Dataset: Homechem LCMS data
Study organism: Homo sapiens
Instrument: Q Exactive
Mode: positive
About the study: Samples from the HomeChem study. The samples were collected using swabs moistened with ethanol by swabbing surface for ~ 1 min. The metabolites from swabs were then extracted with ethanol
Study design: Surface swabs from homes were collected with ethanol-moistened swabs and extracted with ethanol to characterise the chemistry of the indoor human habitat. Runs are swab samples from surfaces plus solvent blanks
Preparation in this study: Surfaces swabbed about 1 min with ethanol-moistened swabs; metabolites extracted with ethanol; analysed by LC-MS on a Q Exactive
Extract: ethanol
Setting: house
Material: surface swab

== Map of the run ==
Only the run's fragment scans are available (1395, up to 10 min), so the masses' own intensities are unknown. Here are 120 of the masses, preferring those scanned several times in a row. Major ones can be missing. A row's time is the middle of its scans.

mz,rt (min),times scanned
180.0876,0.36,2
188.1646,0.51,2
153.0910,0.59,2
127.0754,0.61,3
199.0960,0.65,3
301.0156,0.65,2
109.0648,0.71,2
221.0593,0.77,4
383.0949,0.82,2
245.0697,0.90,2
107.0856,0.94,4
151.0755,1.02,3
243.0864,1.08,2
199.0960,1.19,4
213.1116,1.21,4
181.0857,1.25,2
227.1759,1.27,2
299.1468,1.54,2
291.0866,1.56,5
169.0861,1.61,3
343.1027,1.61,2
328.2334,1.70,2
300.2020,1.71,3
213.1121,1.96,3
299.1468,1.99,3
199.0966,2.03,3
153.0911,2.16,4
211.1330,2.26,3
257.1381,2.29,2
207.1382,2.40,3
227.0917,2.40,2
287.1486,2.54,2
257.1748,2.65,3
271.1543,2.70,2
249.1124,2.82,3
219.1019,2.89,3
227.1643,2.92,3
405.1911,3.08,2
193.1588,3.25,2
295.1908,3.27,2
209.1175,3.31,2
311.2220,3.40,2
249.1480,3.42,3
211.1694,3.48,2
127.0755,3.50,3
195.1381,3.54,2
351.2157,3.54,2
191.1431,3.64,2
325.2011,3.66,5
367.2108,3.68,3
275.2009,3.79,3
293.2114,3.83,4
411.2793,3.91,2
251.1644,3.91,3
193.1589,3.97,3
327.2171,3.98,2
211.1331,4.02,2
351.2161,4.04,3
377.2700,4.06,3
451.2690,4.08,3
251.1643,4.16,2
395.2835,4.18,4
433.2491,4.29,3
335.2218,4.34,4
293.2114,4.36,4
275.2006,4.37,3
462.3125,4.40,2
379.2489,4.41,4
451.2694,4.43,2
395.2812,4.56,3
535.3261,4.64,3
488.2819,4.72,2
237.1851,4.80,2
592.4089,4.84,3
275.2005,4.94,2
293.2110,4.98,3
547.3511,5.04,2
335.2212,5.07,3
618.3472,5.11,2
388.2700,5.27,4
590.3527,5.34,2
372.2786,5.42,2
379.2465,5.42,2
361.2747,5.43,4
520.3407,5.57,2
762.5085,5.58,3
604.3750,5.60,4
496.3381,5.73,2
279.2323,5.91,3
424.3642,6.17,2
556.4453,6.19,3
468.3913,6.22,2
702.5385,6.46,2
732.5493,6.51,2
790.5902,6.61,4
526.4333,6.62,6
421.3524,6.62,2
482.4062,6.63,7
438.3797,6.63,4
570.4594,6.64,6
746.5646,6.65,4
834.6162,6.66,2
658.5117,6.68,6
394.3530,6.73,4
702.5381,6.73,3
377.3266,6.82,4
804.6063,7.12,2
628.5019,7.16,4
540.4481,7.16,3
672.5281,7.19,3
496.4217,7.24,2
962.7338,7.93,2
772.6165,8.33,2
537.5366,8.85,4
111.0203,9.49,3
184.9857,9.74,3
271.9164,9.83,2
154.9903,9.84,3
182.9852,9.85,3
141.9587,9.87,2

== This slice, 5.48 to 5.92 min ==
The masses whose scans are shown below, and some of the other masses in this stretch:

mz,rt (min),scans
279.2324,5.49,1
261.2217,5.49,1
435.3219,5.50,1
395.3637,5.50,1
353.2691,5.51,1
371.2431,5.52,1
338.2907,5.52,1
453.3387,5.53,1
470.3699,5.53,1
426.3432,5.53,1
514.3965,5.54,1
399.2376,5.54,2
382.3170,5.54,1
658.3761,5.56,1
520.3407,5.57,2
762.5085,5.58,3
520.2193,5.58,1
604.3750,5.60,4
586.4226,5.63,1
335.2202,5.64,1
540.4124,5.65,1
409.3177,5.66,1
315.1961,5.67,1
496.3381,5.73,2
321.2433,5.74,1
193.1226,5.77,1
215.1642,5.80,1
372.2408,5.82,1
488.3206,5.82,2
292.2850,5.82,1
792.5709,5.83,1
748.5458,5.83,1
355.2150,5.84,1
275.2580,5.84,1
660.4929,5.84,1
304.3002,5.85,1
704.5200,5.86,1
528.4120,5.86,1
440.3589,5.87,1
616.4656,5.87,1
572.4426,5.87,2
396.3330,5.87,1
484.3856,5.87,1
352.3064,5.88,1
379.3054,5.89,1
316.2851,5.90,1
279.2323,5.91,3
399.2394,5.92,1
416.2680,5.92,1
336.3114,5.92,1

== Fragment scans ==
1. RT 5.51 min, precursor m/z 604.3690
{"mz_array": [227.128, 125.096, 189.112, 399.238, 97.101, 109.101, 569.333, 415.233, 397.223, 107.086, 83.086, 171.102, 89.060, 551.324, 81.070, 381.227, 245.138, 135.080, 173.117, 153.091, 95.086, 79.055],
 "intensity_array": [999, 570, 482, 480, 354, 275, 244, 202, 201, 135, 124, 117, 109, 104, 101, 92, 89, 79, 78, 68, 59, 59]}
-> Tentative composition C30H54NO11+.
Peaks: m/z 79.055 C6H7+; m/z 81.070 C6H9+; m/z 83.086 C6H11+; m/z 89.060 C4H9O2+; m/z 95.086 C7H11+; m/z 97.101 C7H13+; m/z 107.086 C8H11+; m/z 109.101 C8H13+; m/z 125.096 C8H13O+; m/z 135.080 C9H11O+; m/z 153.091 C9H13O2+; m/z 171.102 C9H15O3+; m/z 173.117 C9H17O3+; m/z 189.112 C9H17O4+; m/z 227.128 C12H19O4+; m/z 245.138 C12H21O5+; m/z 381.227 C21H33O6+; m/z 397.223 C21H33O7+; m/z 399.238 C21H35O7+; m/z 415.233 C21H35O8+; m/z 551.324 C30H47O9+ (loss of 2 H2O + NH3); m/z 569.333 C30H49O10+ (loss of H2O + NH3)

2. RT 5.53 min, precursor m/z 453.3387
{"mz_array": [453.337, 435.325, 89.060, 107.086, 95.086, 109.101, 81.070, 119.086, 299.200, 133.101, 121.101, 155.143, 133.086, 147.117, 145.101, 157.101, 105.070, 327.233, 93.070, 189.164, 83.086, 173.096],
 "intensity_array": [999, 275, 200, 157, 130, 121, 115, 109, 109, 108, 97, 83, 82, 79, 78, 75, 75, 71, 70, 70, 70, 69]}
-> Composition C30H45O3+; not identified further. This scan alone may not settle the call. Confidence 0.96.
Peaks: m/z 81.070 C6H9+; m/z 83.086 C6H11+; m/z 93.070 C7H9+; m/z 95.086 C7H11+; m/z 105.070 C8H9+; m/z 107.086 C8H11+; m/z 109.101 C8H13+; m/z 119.086 C9H11+; m/z 121.101 C9H13+; m/z 133.101 C10H13+; m/z 145.101 C11H13+; m/z 147.117 C11H15+; m/z 155.143 C10H19O+; m/z 157.101 C12H13+; m/z 173.096 C12H13O+; m/z 189.164 C14H21+; m/z 327.233 C22H31O2+; m/z 435.325 C30H43O2+ (loss of H2O); m/z 453.337 C30H45O3+ (precursor)

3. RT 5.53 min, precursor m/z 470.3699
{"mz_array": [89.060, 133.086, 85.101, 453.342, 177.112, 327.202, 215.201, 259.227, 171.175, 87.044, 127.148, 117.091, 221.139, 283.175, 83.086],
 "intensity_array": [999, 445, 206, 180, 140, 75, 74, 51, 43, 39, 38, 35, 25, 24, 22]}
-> Tentatively CCCCCCCCCOCCOCCOCCOCCOCCOCCOCCO (C23H48O8, [M+NH4]+). Confidence 0.62. Likely class: Organooxygen compounds.
Ranked candidates for C23H48O8 [M+NH4]+: CCCCCCCCCOCCOCCOCCOCCOCCOCCOCCO (0.62); something else (0.38)
Peaks: m/z 85.101 C6H13+; m/z 89.060 C4H9O2+; m/z 133.086 C6H13O3+; m/z 171.175 C11H23O+; m/z 177.112 C8H17O4+; m/z 215.201 C13H27O2+; m/z 327.202 C14H31O8+; m/z 453.342 C23H49O8+ (loss of NH3)

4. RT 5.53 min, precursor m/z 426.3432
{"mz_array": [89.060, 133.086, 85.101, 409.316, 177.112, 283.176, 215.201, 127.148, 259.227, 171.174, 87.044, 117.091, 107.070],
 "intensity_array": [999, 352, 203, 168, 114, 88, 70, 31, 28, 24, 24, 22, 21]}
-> Tentatively CCCCCCCCCOCCOCCOCCOCCOCCOCCO (C21H44O7, [M+NH4]+). Confidence 0.66. Likely class: Organooxygen compounds.
Ranked candidates for C21H44O7 [M+NH4]+: CCCCCCCCCOCCOCCOCCOCCOCCOCCO (0.66); something else (0.34)
Peaks: m/z 85.101 C6H13+; m/z 89.060 C4H9O2+; m/z 133.086 C6H13O3+; m/z 177.112 C8H17O4+; m/z 215.201 C13H27O2+; m/z 283.176 C12H27O7+; m/z 409.316 C21H45O7+ (loss of NH3)

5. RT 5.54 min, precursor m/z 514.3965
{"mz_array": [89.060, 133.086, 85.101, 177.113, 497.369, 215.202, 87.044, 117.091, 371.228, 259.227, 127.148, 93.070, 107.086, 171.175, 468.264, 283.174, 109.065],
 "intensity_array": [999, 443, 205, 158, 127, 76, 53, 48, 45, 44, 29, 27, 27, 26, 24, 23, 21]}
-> Tentatively CCCCCCCCCOCCOCCOCCOCCOCCOCCOCCOCCO (C25H52O9, [M+NH4]+). Confidence 0.64. Likely class: Organooxygen compounds.
Ranked candidates for C25H52O9 [M+NH4]+: CCCCCCCCCOCCOCCOCCOCCOCCOCCOCCOCCO (0.64); something else (0.36)
Peaks: m/z 85.101 C6H13+; m/z 87.044 C4H7O2+; m/z 89.060 C4H9O2+; m/z 117.091 C6H13O2+; m/z 133.086 C6H13O3+; m/z 177.113 C8H17O4+; m/z 215.202 C13H27O2+; m/z 259.227 C15H31O3+; m/z 371.228 C16H35O9+; m/z 497.369 C25H53O9+ (loss of NH3)

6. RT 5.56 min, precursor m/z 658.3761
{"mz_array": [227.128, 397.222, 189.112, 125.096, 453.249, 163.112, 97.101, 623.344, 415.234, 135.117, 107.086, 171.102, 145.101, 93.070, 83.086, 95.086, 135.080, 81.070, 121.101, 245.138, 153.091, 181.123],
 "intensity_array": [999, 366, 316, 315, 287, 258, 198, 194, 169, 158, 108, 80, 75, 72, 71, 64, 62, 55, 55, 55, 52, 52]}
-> Low-mass fragments fit 171.102 C9H15O3+, 163.112 C11H15O+, 153.091 C9H13O2+, 145.101 C11H13+, 135.117 C10H15+, 135.080 C9H11O+, 125.096 C8H13O+, 121.101 C9H13+, 107.086 C8H11+, 97.101 C7H13+, 95.086 C7H11+, 93.070 C7H9+, 83.086 C6H11+, 81.070 C6H9+. Formula: undetermined. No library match.

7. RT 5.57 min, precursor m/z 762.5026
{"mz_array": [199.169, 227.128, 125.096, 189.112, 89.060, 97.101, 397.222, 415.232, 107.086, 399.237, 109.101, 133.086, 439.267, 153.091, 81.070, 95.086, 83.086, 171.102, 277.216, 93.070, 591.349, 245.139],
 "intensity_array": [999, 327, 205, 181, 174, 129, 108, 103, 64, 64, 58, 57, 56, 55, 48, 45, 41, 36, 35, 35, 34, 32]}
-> C39H72NO13+; most likely C39H68O13 as [M+NH4]+. No structure assigned. Confidence 0.71.
Peaks: m/z 81.070 C6H9+; m/z 83.086 C6H11+; m/z 89.060 C4H9O2+; m/z 95.086 C7H11+; m/z 97.101 C7H13+; m/z 107.086 C8H11+; m/z 109.101 C8H13+; m/z 125.096 C8H13O+; m/z 133.086 C6H13O3+; m/z 153.091 C9H13O2+; m/z 189.112 C9H17O4+; m/z 199.169 C12H23O2+; m/z 227.128 C12H19O4+; m/z 397.222 C21H33O7+; m/z 399.237 C21H35O7+; m/z 415.232 C21H35O8+

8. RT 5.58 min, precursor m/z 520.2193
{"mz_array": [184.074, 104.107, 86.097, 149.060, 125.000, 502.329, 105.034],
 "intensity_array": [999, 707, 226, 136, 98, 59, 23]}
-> Low-mass fragments fit 104.107 C5H14NO+, 86.097 C5H12N+. Formula: undetermined. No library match.

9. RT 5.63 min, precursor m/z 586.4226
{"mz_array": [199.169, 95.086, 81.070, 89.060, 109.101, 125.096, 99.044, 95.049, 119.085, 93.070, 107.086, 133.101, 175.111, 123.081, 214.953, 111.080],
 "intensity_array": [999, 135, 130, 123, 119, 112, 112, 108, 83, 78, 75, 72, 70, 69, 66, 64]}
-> Low-mass fragments fit 133.101 C10H13+, 125.096 C8H13O+, 123.081 C8H11O+, 111.080 C7H11O+, 109.101 C8H13+, 107.086 C8H11+, 99.044 C5H7O2+, 95.086 C7H11+, 95.049 C6H7O+, 93.070 C7H9+, 89.060 C4H9O2+, 81.070 C6H9+. Candidate ion formulas, none certain: C34H56N3O5+ 0.46. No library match.

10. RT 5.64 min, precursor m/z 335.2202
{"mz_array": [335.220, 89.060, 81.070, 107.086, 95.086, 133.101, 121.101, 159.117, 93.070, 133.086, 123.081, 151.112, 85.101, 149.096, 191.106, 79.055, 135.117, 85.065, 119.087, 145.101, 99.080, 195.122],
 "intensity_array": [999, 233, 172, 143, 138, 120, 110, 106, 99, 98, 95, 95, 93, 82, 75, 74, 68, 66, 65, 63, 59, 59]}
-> Tentative composition C18H32NaO4+. Confidence 0.77.
Peaks: m/z 79.055 C6H7+; m/z 81.070 C6H9+; m/z 85.065 C5H9O+; m/z 85.101 C6H13+; m/z 93.070 C7H9+; m/z 95.086 C7H11+; m/z 99.080 C6H11O+; m/z 107.086 C8H11+; m/z 119.087 C9H11+; m/z 121.101 C9H13+; m/z 123.081 C8H11O+; m/z 133.101 C10H13+; m/z 135.117 C10H15+; m/z 145.101 C11H13+; m/z 149.096 C10H13O+; m/z 151.112 C10H15O+; m/z 159.117 C12H15+; m/z 335.220 C18H32NaO4+ (precursor)

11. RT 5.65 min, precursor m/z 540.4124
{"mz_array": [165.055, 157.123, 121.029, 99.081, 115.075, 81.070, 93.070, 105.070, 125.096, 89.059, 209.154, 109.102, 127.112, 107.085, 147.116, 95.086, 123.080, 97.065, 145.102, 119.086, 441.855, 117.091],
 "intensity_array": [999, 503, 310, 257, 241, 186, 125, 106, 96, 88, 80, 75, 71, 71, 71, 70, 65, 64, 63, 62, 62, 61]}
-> C27H58NO9+; most likely C27H54O9 as [M+NH4]+. No structure assigned. This scan alone may not settle the call. Confidence 0.86.
Ranked candidates for C27H54O9 [M+NH4]+: C=CCOCC(C)OCC(C)OCC(C)OCC(C)OCC(C)OCC(C)OCC(C)OCC(C)O (in silico) (0.10); something else (0.90)
Peaks: m/z 81.070 C6H9+; m/z 89.059 C4H9O2+; m/z 93.070 C7H9+; m/z 95.086 C7H11+; m/z 97.065 C6H9O+; m/z 99.081 C6H11O+; m/z 105.070 C8H9+; m/z 107.085 C8H11+; m/z 109.102 C8H13+; m/z 115.075 C6H11O2+; m/z 117.091 C6H13O2+; m/z 119.086 C9H11+; m/z 121.029 C7H5O2+; m/z 123.080 C8H11O+; m/z 125.096 C8H13O+; m/z 127.112 C8H15O+; m/z 145.102 C11H13+; m/z 147.116 C11H15+; m/z 157.123 C9H17O2+; m/z 165.055 C9H9O3+; m/z 209.154 C13H21O2+

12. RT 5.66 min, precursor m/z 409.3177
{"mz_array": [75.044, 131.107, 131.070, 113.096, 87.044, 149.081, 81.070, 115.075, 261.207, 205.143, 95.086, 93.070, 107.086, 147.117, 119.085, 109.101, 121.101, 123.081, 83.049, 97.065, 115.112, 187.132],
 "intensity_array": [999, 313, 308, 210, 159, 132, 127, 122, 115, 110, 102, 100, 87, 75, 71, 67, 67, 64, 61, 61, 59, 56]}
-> C21H45O7+; most likely C21H44O7 as [M+H]+. No structure assigned. Confidence 0.93. Likely class: Glycerolipids.
Peaks: m/z 75.044 C3H7O2+; m/z 81.070 C6H9+; m/z 83.049 C5H7O+; m/z 87.044 C4H7O2+; m/z 93.070 C7H9+; m/z 95.086 C7H11+; m/z 97.065 C6H9O+; m/z 107.086 C8H11+; m/z 109.101 C8H13+; m/z 113.096 C7H13O+; m/z 115.075 C6H11O2+; m/z 115.112 C7H15O+; m/z 119.085 C9H11+; m/z 121.101 C9H13+; m/z 123.081 C8H11O+; m/z 131.070 C6H11O3+; m/z 131.107 C7H15O2+; m/z 147.117 C11H15+; m/z 149.081 C6H13O4+; m/z 187.132 C10H19O3+; m/z 205.143 C10H21O4+; m/z 261.207 C14H29O4+

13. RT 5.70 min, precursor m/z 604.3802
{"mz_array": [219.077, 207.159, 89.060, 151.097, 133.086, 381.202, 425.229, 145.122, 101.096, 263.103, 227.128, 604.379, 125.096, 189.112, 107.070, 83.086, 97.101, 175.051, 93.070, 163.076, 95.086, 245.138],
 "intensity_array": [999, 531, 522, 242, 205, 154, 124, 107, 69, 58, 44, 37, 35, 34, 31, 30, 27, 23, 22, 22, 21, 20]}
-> Tentative composition C29H54N3O10+. Confidence 0.51.
Ranked candidates for C29H50N2O10 [M+NH4]+: CCCCOCCOCCOCCOC(=O)Nc1ccc(C)c(NC(=O)OCCOCCOCCOCCCC)c1 (in silico) (0.18); something else (0.82)
Peaks: m/z 89.060 C4H9O2+; m/z 101.096 C6H13O+; m/z 133.086 C6H13O3+; m/z 145.122 C8H17O2+; m/z 151.097 C6H15O4+; m/z 207.159 C10H23O4+; m/z 219.077 C11H11N2O3+; m/z 227.128 C12H19O4+; m/z 263.103 C13H15N2O4+; m/z 604.379 C29H54N3O10+ (precursor)

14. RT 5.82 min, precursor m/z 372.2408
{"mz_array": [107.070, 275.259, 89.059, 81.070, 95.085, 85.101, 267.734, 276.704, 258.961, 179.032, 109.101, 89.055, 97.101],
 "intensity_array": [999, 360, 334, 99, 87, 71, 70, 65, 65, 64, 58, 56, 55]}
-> [M+NH4]+ of C16H34O6S; probably 2-(2-dodecoxyethoxy)ethyl hydrogen sulfate, CCCCCCCCCCCCOCCOCCOS(=O)(=O)O or a near isomer. Confidence 0.72. Likely class: Organic sulfuric acids and derivatives.
Peaks: m/z 81.070 C6H9+; m/z 85.101 C6H13+; m/z 89.059 C4H9O2+; m/z 95.085 C7H11+; m/z 97.101 C7H13+; m/z 107.070 C4H11O3+; m/z 109.101 C8H13+; m/z 275.259 C16H35O3+ (loss of H3NO3S)

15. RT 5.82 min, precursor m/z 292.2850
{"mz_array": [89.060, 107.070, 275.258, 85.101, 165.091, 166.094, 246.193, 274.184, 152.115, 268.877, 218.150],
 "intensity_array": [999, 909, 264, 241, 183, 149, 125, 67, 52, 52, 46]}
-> [M+NH4]+ of C16H34O3; a weak lead is 2-(2-dodecoxyethoxy)ethanol, CCCCCCCCCCCCOCCOCCO or something close to it. Confidence 0.52. Likely class: Organooxygen compounds.
Peaks: m/z 85.101 C6H13+; m/z 107.070 C4H11O3+; m/z 275.258 C16H35O3+ (loss of NH3)

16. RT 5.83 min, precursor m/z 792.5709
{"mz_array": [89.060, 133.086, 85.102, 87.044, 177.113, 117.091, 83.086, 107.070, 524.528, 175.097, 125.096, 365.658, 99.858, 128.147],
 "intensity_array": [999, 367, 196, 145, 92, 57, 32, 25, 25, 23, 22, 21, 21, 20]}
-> [M+NH4]+ of C38H78O15; a weak lead is CCCCCCCCCCOCCOCCOCCOCCOCCOCCOCCOCCOCCOCCOCCOCCOCCOCCO or something close to it. Confidence 0.59. Likely class: Organooxygen compounds. This scan alone may not settle the call.
Peaks: m/z 85.102 C6H13+; m/z 87.044 C4H7O2+; m/z 89.060 C4H9O2+; m/z 117.091 C6H13O2+; m/z 133.086 C6H13O3+; m/z 177.113 C8H17O4+

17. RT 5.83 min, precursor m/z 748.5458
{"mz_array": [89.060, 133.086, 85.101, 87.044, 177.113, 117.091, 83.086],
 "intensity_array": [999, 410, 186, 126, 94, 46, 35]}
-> Low-mass fragments fit 133.086 C6H13O3+, 89.060 C4H9O2+, 87.044 C4H7O2+, 85.101 C6H13+. Formula: undetermined. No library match.

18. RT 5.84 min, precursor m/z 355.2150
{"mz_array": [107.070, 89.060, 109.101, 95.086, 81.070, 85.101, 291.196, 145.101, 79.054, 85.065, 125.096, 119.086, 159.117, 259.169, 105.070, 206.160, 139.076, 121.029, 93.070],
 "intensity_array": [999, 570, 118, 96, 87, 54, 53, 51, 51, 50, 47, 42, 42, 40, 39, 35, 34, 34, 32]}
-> Elutes with scan 14, and the two masses fit one molecule, C16H34O6S, as [M+NH4]+ there and [M+H]+ here. [M+H]+ of C16H34O6S; a weak lead is 2-(2-dodecoxyethoxy)ethyl hydrogen sulfate, CCCCCCCCCCCCOCCOCCOS(=O)(=O)O or something close to it. Confidence 0.53.
Peaks: m/z 79.054 C6H7+; m/z 81.070 C6H9+; m/z 85.065 C5H9O+; m/z 85.101 C6H13+; m/z 89.060 C4H9O2+; m/z 95.086 C7H11+; m/z 107.070 C4H11O3+; m/z 109.101 C8H13+; m/z 119.086 C9H11+; m/z 125.096 C8H13O+; m/z 145.101 C11H13+; m/z 159.117 C12H15+

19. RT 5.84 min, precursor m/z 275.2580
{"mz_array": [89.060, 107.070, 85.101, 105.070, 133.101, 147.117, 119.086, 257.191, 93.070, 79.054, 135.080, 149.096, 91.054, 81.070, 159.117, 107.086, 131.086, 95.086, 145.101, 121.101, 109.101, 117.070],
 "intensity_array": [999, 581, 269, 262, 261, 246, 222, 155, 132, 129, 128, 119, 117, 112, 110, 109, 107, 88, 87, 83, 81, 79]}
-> Comes out with scan 15, and together they fit one molecule, C16H34O3, as [M+NH4]+ there and [M+H]+ here. [M+H]+ of C16H34O3; a weak lead is 2-(2-dodecoxyethoxy)ethanol, CCCCCCCCCCCCOCCOCCO or something close to it. Confidence 0.50.
Ranked candidates for C16H34O3 [M+H]+: 2-(2-dodecoxyethoxy)ethanol, CCCCCCCCCCCCOCCOCCO (0.40); something else (0.60)
Peaks: m/z 79.054 C6H7+; m/z 81.070 C6H9+; m/z 85.101 C6H13+; m/z 93.070 C7H9+; m/z 95.086 C7H11+; m/z 107.070 C4H11O3+; m/z 107.086 C8H11+; m/z 109.101 C8H13+; m/z 121.101 C9H13+

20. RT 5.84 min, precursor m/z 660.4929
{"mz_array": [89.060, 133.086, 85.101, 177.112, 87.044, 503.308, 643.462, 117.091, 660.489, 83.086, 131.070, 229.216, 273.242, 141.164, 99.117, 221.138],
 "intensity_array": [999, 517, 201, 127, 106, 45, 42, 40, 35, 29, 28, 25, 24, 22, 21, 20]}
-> [M+NH4]+ of C32H66O12; a weak lead is CCCCCCCCCCOCCOCCOCCOCCOCCOCCOCCOCCOCCOCCOCCO or something close to it. Confidence 0.59. Likely class: Organooxygen compounds.
Peaks: m/z 85.101 C6H13+; m/z 87.044 C4H7O2+; m/z 89.060 C4H9O2+; m/z 133.086 C6H13O3+; m/z 177.112 C8H17O4+; m/z 503.308 C22H47O12+; m/z 643.462 C32H67O12+ (loss of NH3); m/z 660.489 C32H70NO12+ (precursor)

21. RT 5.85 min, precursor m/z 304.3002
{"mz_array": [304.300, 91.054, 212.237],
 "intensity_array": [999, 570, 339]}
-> [M]+ of C21H38N: Benzododecinium, CCCCCCCCCCCC[N+](C)(C)Cc1ccccc1, or an isomer much like it. Confidence 0.97. Likely class: Benzene and substituted derivatives.
Peaks: m/z 91.054 C7H7+; m/z 212.237 C14H30N+ (loss of C7H8); m/z 304.300 C21H38N+ (precursor)

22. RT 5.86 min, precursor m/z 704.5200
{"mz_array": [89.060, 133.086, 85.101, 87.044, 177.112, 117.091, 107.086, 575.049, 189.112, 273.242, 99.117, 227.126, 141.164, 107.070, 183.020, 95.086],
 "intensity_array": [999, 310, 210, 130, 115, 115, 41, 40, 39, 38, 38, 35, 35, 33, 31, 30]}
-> [M+NH4]+ of C34H70O13; a weak lead is CCCCCCCCCCOCCOCCOCCOCCOCCOCCOCCOCCOCCOCCOCCOCCO or something close to it. Confidence 0.53. Likely class: Organooxygen compounds.
Peaks: m/z 85.101 C6H13+; m/z 87.044 C4H7O2+; m/z 89.060 C4H9O2+; m/z 107.086 C8H11+; m/z 117.091 C6H13O2+; m/z 133.086 C6H13O3+; m/z 177.112 C8H17O4+

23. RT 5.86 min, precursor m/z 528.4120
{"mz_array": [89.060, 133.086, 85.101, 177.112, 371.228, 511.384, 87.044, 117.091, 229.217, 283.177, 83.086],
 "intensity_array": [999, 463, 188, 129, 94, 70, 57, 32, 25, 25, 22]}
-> [M+NH4]+ of C26H54O9; a weak lead is CCCCCCCCCCOCCOCCOCCOCCOCCOCCOCCOCCO or something close to it. Confidence 0.70. Likely class: Organooxygen compounds.
Peaks: m/z 85.101 C6H13+; m/z 87.044 C4H7O2+; m/z 89.060 C4H9O2+; m/z 133.086 C6H13O3+; m/z 177.112 C8H17O4+; m/z 371.228 C16H35O9+; m/z 511.384 C26H55O9+ (loss of NH3)

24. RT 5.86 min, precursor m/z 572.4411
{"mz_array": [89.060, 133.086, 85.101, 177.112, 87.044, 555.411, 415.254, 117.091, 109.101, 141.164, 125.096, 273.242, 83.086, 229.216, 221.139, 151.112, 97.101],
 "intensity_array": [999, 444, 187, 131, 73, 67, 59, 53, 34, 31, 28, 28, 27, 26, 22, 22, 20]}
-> Low-mass fragments fit 133.086 C6H13O3+, 117.091 C6H13O2+, 89.060 C4H9O2+, 87.044 C4H7O2+, 85.101 C6H13+. Formula: undetermined. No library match.

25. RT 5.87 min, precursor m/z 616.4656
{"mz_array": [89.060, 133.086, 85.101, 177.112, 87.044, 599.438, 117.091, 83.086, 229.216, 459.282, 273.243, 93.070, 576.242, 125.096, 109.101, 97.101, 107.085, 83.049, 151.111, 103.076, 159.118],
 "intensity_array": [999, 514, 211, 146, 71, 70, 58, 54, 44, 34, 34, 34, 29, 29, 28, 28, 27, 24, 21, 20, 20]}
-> [M+NH4]+ of C30H62O11; a weak lead is CCCCCCCCCCOCCOCCOCCOCCOCCOCCOCCOCCOCCOCCO or something close to it. Confidence 0.60. Likely class: Organooxygen compounds.
Peaks: m/z 83.086 C6H11+; m/z 85.101 C6H13+; m/z 87.044 C4H7O2+; m/z 89.060 C4H9O2+; m/z 117.091 C6H13O2+; m/z 133.086 C6H13O3+; m/z 177.112 C8H17O4+; m/z 229.216 C14H29O2+; m/z 599.438 C30H63O11+ (loss of NH3)

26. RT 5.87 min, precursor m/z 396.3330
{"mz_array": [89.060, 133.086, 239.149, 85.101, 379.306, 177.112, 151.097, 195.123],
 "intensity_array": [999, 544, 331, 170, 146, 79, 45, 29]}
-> [M+NH4]+ of C20H42O6; a weak lead is 2-[2-[2-[2-(2-decoxyethoxy)ethoxy]ethoxy]ethoxy]ethanol, CCCCCCCCCCOCCOCCOCCOCCOCCO or something close to it. Confidence 0.51. Likely class: Organooxygen compounds.
Peaks: m/z 85.101 C6H13+; m/z 89.060 C4H9O2+; m/z 133.086 C6H13O3+; m/z 151.097 C6H15O4+; m/z 177.112 C8H17O4+; m/z 239.149 C10H23O6+; m/z 379.306 C20H43O6+ (loss of NH3)

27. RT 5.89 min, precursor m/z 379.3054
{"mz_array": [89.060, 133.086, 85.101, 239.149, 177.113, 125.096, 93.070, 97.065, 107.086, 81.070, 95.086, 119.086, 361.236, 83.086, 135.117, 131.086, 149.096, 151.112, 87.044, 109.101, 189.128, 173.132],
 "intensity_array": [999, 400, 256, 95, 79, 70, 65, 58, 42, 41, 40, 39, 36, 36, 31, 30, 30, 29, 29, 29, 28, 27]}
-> Comes out with scan 26, and the two masses fit one molecule, C20H42O6, as [M+NH4]+ there and [M+H]+ here. [M+H]+ of C20H42O6; a weak lead is 2-[2-[2-[2-(2-decoxyethoxy)ethoxy]ethoxy]ethoxy]ethanol, CCCCCCCCCCOCCOCCOCCOCCOCCO or something close to it. Confidence 0.61. Likely class: Organooxygen compounds.
Peaks: m/z 81.070 C6H9+; m/z 85.101 C6H13+; m/z 89.060 C4H9O2+; m/z 93.070 C7H9+; m/z 95.086 C7H11+; m/z 97.065 C6H9O+; m/z 107.086 C8H11+; m/z 125.096 C8H13O+; m/z 133.086 C6H13O3+; m/z 177.113 C8H17O4+; m/z 239.149 C10H23O6+

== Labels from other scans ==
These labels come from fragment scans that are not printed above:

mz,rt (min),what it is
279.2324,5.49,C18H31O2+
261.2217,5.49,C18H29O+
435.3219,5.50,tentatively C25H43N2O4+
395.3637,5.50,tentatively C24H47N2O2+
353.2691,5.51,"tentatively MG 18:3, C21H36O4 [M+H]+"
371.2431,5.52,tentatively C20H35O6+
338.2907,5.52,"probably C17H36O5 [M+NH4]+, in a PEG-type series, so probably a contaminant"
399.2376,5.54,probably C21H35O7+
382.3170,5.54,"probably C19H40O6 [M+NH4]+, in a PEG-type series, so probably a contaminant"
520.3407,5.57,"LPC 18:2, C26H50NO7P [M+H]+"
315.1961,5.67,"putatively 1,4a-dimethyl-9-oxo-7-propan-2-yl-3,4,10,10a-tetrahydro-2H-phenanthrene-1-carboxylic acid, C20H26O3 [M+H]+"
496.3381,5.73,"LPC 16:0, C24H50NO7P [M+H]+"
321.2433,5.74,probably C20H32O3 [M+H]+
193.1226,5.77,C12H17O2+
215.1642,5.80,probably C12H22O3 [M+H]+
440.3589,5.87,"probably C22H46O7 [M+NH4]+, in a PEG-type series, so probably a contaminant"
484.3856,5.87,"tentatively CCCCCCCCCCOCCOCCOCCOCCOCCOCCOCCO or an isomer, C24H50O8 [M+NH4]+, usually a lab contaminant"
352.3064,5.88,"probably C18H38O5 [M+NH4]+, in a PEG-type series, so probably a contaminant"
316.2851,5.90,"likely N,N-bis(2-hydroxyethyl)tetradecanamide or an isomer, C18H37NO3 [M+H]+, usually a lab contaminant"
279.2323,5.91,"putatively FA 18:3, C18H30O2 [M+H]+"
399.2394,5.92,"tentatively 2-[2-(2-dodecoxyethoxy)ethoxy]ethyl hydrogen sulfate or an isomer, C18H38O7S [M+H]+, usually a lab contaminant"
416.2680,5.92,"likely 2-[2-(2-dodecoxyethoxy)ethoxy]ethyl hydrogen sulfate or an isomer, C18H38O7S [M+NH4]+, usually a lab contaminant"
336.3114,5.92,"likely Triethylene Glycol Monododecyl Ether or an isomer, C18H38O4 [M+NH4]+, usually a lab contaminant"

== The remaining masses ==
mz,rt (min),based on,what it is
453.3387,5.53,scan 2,probably C30H45O3+
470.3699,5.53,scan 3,"tentatively CCCCCCCCCOCCOCCOCCOCCOCCOCCOCCO, C23H48O8 [M+NH4]+, usually a lab contaminant"
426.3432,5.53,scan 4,"tentatively CCCCCCCCCOCCOCCOCCOCCOCCOCCO, C21H44O7 [M+NH4]+, usually a lab contaminant"
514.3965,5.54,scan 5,"tentatively CCCCCCCCCOCCOCCOCCOCCOCCOCCOCCOCCO, C25H52O9 [M+NH4]+, usually a lab contaminant"
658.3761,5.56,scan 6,unlabelled
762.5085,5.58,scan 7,probably C39H68O13 [M+NH4]+
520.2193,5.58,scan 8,unlabelled
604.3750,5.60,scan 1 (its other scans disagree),tentatively C30H54NO11+
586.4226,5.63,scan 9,unlabelled
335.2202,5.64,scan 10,tentatively C18H32NaO4+
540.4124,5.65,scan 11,probably C27H54O9 [M+NH4]+
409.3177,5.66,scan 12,probably C21H44O7 [M+H]+
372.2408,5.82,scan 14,"likely 2-(2-dodecoxyethoxy)ethyl hydrogen sulfate or an isomer, C16H34O6S [M+NH4]+, usually a lab contaminant"
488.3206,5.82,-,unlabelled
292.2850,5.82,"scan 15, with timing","probably [M+NH4]+ of the molecule that gives 275.2580 (tentatively 2-(2-dodecoxyethoxy)ethanol or an isomer), usually a lab contaminant"
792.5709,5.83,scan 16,"tentatively CCCCCCCCCCOCCOCCOCCOCCOCCOCCOCCOCCOCCOCCOCCOCCOCCOCCO or an isomer, C38H78O15 [M+NH4]+, usually a lab contaminant"
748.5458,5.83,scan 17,unlabelled
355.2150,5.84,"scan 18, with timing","probably [M+H]+ of the molecule that gives 372.2408 (likely 2-(2-dodecoxyethoxy)ethyl hydrogen sulfate or an isomer), usually a lab contaminant"
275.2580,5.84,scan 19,"tentatively 2-(2-dodecoxyethoxy)ethanol or an isomer, C16H34O3 [M+H]+, usually a lab contaminant"
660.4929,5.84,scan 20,"tentatively CCCCCCCCCCOCCOCCOCCOCCOCCOCCOCCOCCOCCOCCOCCO or an isomer, C32H66O12 [M+NH4]+, usually a lab contaminant"
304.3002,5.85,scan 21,"Benzododecinium or an isomer, C21H38N [M]+, usually a lab contaminant"
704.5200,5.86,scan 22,"tentatively CCCCCCCCCCOCCOCCOCCOCCOCCOCCOCCOCCOCCOCCOCCOCCO or an isomer, C34H70O13 [M+NH4]+, usually a lab contaminant"
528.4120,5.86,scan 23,"tentatively CCCCCCCCCCOCCOCCOCCOCCOCCOCCOCCOCCO or an isomer, C26H54O9 [M+NH4]+, usually a lab contaminant"
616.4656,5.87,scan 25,"tentatively CCCCCCCCCCOCCOCCOCCOCCOCCOCCOCCOCCOCCOCCO or an isomer, C30H62O11 [M+NH4]+, usually a lab contaminant"
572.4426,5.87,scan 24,unlabelled
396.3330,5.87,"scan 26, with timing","probably [M+NH4]+ of the molecule that gives 379.3054 (C20H42O6), usually a lab contaminant"
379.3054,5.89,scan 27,"tentatively 2-[2-[2-[2-(2-decoxyethoxy)ethoxy]ethoxy]ethoxy]ethanol or an isomer, C20H42O6 [M+H]+, usually a lab contaminant"

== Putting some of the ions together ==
- At 5.82 min, 2 masses probably come from one molecule, likely 2-(2-dodecoxyethoxy)ethyl hydrogen sulfate or an isomer (C16H34O6S), usually a lab contaminant: 372.2408 [M+NH4]+ and 355.2150 [M+H]+.
- At 5.84 min, 2 masses probably come from one molecule, tentatively 2-(2-dodecoxyethoxy)ethanol or an isomer (C16H34O3), usually a lab contaminant: 275.2580 [M+H]+ and 292.2850 [M+NH4]+.
- At 5.89 min, 2 masses probably come from one molecule, tentatively 2-[2-[2-[2-(2-decoxyethoxy)ethoxy]ethoxy]ethoxy]ethanol or an isomer (C20H42O6), usually a lab contaminant: 379.3054 [M+H]+ and 396.3330 [M+NH4]+.